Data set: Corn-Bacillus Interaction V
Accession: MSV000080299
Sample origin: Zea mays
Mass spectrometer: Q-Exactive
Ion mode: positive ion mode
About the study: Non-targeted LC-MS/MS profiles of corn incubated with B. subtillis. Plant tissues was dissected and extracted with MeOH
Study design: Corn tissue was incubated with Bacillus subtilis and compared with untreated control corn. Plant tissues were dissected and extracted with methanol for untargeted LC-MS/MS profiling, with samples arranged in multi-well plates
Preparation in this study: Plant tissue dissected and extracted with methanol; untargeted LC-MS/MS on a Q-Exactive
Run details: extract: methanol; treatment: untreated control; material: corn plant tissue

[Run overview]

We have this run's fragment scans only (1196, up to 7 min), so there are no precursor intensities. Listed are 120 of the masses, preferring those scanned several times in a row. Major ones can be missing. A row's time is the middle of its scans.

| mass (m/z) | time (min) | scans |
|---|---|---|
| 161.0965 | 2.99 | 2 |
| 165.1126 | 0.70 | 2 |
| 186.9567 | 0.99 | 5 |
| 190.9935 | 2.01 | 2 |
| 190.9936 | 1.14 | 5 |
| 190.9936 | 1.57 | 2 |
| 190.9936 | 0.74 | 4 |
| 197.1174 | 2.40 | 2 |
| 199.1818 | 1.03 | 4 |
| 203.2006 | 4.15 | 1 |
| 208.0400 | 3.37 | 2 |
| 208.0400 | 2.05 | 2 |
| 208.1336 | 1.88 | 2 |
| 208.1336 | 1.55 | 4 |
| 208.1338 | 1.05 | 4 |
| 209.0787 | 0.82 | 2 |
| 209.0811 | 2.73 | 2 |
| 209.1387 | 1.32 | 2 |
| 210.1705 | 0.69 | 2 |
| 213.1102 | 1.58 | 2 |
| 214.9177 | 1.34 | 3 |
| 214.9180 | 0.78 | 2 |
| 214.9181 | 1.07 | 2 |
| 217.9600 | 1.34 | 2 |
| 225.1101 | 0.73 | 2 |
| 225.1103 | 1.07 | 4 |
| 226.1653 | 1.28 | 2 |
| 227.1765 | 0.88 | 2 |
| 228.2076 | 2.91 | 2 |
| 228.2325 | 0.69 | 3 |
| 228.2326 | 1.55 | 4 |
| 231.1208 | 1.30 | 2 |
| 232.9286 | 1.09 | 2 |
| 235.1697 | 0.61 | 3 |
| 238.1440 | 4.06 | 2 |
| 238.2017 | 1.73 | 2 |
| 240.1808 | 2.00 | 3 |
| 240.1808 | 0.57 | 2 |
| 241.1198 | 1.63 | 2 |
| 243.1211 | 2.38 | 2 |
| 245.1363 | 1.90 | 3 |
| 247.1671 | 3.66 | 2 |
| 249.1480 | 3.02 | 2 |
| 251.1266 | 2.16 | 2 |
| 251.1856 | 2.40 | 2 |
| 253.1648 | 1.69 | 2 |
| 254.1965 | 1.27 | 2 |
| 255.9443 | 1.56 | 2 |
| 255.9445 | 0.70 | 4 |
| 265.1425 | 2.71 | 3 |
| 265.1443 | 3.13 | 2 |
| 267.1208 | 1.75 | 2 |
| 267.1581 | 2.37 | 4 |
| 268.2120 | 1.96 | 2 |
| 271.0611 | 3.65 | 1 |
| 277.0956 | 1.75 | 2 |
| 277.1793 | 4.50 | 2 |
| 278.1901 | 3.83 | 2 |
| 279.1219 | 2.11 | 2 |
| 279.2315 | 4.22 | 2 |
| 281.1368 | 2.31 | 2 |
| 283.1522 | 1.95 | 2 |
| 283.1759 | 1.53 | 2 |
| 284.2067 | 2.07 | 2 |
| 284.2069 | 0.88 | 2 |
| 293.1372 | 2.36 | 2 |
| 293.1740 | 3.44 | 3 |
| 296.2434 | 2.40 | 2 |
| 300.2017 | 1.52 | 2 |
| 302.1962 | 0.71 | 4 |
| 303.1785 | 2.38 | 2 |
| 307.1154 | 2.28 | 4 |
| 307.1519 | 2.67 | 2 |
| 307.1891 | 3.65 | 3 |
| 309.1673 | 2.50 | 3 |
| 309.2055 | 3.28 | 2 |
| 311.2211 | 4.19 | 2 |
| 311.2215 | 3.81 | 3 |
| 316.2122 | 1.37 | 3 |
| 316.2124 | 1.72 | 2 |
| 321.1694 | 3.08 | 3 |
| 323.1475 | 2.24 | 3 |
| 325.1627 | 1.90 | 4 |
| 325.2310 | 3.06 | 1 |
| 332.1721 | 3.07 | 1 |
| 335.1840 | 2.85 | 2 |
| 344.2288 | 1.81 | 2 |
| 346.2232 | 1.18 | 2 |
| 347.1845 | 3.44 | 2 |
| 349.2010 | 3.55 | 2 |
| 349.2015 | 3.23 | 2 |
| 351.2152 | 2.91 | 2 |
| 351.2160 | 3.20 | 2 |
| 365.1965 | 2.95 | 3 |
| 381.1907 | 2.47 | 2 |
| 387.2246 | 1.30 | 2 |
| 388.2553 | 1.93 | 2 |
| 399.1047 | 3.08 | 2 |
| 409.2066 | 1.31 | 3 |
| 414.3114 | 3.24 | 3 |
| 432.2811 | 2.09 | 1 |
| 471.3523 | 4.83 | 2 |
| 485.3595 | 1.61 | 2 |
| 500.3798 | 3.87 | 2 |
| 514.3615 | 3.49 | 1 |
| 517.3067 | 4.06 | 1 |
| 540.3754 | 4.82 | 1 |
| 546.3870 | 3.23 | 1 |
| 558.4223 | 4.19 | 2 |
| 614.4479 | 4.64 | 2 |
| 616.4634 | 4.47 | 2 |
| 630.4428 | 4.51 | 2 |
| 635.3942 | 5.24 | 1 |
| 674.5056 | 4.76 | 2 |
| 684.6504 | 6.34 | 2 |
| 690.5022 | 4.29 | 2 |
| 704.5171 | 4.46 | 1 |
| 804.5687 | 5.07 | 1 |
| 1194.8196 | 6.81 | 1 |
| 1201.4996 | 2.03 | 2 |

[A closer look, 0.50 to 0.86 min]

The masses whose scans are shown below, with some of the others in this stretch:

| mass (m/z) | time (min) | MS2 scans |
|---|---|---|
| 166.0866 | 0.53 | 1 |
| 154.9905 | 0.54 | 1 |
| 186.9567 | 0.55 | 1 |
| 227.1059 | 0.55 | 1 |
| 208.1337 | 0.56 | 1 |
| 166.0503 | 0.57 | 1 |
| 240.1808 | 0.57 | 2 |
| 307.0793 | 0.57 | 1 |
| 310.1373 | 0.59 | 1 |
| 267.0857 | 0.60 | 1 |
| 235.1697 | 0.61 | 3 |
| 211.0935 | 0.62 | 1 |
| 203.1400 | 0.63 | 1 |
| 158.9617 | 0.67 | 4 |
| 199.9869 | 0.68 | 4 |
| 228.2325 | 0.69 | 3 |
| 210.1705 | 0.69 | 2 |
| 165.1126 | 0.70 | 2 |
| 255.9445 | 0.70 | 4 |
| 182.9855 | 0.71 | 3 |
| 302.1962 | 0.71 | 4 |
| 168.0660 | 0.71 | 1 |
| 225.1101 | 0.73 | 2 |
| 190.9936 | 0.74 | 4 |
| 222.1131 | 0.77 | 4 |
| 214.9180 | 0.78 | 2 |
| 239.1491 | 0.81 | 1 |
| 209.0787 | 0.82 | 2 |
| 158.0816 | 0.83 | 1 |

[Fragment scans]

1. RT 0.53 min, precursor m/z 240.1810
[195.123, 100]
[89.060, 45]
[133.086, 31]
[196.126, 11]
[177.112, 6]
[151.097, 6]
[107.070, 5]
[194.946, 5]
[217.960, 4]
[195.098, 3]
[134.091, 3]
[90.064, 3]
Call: [M+NH4]+ of C10H22O5, probably 3,6,9,12-Tetraoxatetradecan-1-ol, CCOCCOCCOCCOCCO. Estimated probability 0.73. Class: Organooxygen compounds.
Ranked candidates for C10H22O5 [M+NH4]+: 3,6,9,12-Tetraoxatetradecan-1-ol, CCOCCOCCOCCOCCO (73%); not listed (27%)
Annotated peaks: 89.060 C4H9O2+; 107.070 C4H11O3+ (piece *OCCOCCO); 151.097 C6H15O4+ (piece *OCCOCCOCCO); 177.112 C8H17O4+; 195.123 C8H19O5+ (C2H7N lost)

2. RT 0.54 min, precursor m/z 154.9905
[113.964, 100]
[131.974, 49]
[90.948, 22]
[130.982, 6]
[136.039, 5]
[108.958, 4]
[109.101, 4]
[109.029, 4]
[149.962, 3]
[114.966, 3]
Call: Likely inorganic or metal-containing ion. Estimated probability 0.80.

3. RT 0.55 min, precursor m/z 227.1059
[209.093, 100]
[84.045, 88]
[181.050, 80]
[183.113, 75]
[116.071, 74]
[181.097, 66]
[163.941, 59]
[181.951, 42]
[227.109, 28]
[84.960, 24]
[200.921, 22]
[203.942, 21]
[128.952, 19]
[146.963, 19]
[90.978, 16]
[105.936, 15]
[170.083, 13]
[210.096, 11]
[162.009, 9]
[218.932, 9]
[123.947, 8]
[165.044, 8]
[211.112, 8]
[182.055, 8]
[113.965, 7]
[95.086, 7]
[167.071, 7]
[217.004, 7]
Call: Ion formula C15H15O2+; adduct and structure open. May be an in-source fragment. Much of the strong signal is not assigned to this ion.

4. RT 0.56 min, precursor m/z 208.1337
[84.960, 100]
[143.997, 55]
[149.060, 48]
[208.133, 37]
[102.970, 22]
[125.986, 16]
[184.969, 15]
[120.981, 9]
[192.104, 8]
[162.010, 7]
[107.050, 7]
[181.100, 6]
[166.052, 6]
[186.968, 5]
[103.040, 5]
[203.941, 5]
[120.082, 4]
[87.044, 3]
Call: Best ion formula, uncertain: C12H18NO2+. Much of the strong signal is not assigned to this ion.

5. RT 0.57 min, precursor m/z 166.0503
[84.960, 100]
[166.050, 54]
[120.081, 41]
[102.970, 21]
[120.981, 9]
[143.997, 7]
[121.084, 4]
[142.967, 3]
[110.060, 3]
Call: Best ion formula, uncertain: C8H8NO3+. A better scan would help confirm this. Much of the strong signal is not assigned to this ion.

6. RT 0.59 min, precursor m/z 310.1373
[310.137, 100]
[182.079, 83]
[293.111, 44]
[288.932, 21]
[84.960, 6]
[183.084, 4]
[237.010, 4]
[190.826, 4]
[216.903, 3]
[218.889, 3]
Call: Formula candidates: C12H21N3NaO5+ 0.10. Neutral losses: NH3 to 293.111.

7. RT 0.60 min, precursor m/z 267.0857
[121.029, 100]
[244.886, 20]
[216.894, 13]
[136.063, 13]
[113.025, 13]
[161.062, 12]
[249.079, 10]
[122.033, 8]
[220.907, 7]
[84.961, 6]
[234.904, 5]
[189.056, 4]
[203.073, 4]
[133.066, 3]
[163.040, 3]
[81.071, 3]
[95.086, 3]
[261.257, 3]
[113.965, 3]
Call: Likely formula C13H14O6 ([M+H]+, ion C13H15O6+). Estimated probability 0.80.
Annotated peaks: 121.029 C7H5O2+

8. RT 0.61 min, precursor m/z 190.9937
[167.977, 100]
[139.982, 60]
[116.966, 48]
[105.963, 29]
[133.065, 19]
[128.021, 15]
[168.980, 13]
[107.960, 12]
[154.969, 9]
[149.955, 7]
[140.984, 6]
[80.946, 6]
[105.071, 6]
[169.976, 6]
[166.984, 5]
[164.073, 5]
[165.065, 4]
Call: Likely inorganic or metal-containing ion. Estimated probability 0.80.

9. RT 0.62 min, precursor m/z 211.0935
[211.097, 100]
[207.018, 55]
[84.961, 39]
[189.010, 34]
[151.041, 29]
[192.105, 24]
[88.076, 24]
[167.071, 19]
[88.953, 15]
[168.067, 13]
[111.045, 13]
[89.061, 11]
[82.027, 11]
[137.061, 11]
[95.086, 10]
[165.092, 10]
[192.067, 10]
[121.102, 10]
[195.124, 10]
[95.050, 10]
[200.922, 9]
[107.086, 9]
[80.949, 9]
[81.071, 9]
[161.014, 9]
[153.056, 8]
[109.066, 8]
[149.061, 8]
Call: By mass alone: 95.086 C7H11+, 89.061 C4H9O2+, 81.071 C6H9+. Commonly read as 89.061 (polyethylene glycol unit), though other structures fit.

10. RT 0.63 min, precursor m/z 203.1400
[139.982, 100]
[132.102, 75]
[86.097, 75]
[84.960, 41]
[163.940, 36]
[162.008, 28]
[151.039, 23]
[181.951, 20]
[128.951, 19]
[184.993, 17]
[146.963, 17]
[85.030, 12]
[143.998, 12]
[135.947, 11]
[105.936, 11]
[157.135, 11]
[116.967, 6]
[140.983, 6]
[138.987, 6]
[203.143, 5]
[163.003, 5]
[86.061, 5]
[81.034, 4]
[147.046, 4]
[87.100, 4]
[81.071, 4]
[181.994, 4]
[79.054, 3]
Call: Likely formula C9H18N2O3 ([M+H]+, ion C9H19N2O3+). Much of the strong signal is not assigned to this ion.

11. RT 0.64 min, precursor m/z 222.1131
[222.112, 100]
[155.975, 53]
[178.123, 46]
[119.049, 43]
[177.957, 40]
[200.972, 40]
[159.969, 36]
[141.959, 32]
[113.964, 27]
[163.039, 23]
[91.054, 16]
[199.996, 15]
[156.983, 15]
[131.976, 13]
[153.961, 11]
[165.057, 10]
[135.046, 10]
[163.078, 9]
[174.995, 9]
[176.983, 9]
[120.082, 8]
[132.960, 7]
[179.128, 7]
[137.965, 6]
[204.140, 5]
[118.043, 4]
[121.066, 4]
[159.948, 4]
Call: Ion formula C12H16NO3+; adduct and structure open. Much of the strong signal is not assigned to this ion.

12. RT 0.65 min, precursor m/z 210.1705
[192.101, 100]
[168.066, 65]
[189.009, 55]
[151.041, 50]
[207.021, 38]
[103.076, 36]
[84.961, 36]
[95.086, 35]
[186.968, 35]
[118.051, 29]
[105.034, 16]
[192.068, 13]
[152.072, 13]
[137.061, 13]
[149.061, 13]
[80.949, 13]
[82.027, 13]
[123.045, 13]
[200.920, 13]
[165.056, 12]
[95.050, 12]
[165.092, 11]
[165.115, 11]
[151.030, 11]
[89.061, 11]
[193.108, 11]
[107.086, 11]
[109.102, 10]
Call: Not annotated.

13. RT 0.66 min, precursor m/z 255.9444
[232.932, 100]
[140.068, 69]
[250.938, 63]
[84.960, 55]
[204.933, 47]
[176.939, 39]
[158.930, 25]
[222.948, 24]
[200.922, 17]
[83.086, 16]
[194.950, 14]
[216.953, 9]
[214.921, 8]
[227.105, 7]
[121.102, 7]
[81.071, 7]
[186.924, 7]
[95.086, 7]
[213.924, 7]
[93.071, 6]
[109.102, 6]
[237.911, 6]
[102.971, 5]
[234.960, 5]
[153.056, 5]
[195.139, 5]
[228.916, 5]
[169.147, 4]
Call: Likely inorganic or metal-containing ion. Estimated probability 0.80.

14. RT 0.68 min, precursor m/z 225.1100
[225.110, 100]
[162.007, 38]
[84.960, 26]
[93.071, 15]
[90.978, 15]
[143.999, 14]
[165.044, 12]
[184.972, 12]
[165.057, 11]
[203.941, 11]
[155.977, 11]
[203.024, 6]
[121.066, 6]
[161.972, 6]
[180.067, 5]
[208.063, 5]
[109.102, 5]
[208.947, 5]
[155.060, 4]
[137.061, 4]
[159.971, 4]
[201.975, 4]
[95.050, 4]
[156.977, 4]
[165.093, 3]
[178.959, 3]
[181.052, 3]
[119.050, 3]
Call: Best ion formula, uncertain: C10H18NaO4+.

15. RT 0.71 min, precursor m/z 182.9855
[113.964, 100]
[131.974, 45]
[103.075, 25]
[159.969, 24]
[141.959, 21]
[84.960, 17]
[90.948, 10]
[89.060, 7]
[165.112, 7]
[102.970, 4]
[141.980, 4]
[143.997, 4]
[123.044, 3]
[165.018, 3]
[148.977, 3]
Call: Likely inorganic or metal-containing ion. Estimated probability 0.80.

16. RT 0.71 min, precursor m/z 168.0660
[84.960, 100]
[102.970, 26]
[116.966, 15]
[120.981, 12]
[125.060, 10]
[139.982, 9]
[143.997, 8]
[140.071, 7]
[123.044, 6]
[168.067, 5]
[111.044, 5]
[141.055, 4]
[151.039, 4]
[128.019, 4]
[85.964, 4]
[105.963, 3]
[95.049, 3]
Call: Best ion formula, uncertain: C8H10NO3+. Much of the strong signal is not assigned to this ion.

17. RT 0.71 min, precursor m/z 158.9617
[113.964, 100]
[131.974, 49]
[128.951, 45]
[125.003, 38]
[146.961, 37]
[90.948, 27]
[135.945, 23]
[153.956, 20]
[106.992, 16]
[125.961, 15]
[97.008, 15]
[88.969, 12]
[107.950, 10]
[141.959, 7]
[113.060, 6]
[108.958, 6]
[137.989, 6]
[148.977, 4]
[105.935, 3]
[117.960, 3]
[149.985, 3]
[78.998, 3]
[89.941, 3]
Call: Likely salt cluster ion. Estimated probability 0.80.

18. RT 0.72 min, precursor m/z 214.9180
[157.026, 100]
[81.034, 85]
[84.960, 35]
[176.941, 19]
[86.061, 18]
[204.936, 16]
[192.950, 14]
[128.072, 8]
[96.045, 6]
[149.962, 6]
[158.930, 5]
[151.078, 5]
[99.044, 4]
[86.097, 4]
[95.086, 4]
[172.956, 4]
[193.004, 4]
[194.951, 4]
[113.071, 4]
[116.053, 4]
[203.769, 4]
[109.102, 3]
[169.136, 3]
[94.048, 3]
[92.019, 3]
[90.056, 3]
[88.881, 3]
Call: Likely inorganic or metal-containing ion. Estimated probability 0.80.

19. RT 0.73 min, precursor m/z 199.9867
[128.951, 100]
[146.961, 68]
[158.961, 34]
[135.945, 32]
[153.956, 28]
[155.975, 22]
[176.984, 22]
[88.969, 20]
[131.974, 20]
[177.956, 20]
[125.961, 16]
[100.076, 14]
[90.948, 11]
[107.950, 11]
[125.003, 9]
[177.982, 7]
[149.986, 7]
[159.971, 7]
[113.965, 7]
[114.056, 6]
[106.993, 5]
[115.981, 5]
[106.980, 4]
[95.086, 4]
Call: Likely inorganic or metal-containing ion. Estimated probability 0.80.

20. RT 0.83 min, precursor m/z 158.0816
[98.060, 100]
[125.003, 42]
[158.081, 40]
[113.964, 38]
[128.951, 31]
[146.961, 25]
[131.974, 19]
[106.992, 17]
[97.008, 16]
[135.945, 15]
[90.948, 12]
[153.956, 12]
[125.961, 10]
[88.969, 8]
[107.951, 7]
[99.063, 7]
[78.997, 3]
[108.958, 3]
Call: Likely formula C7H11NO3 ([M+H]+, ion C7H12NO3+). Much of the strong signal is not assigned to this ion.

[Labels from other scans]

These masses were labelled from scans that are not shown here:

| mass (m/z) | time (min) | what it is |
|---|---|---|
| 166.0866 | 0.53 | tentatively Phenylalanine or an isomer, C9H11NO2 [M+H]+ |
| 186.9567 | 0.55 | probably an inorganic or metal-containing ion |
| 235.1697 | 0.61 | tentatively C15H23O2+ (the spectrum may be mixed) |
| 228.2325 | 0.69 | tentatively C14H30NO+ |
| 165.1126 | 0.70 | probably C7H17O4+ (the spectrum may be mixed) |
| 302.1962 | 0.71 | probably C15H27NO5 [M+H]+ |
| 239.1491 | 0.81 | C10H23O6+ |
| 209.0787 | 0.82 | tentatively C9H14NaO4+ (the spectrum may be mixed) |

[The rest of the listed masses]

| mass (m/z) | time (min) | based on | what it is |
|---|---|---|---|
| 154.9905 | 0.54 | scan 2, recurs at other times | probably an inorganic or metal-containing ion (perhaps background, or a peak's tail) |
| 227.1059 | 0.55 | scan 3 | probably C15H15O2+ (the spectrum may be mixed) |
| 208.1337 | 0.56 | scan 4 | tentatively C12H18NO2+ (the spectrum may be mixed) |
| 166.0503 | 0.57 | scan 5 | tentatively C8H8NO3+ (the spectrum may be mixed) |
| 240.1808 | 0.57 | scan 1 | likely 3,6,9,12-Tetraoxatetradecan-1-ol, C10H22O5 [M+NH4]+, usually a lab contaminant |
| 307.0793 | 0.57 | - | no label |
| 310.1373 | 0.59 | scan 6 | no label |
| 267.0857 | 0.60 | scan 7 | probably C13H14O6 [M+H]+ |
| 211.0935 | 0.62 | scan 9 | no label |
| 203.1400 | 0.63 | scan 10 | probably C9H18N2O3 [M+H]+ (the spectrum may be mixed) |
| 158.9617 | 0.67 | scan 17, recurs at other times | probably a salt cluster ion (perhaps background, or a peak's tail) |
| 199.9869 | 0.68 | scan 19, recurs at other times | probably an inorganic or metal-containing ion (perhaps background, or a peak's tail) |
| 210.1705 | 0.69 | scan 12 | no label |
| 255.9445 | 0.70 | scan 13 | probably an inorganic or metal-containing ion |
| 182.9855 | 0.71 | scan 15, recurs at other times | probably an inorganic or metal-containing ion (perhaps background, or a peak's tail) |
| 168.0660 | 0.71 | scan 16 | tentatively C8H10NO3+ (the spectrum may be mixed) |
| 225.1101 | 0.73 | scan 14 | tentatively C10H18NaO4+ |
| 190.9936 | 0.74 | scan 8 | probably an inorganic or metal-containing ion |
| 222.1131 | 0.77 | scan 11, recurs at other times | probably C12H16NO3+ (the spectrum may be mixed) (perhaps background, or a peak's tail) |
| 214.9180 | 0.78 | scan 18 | probably an inorganic or metal-containing ion |
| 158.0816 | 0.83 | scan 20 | probably C7H11NO3 [M+H]+ (the spectrum may be mixed) |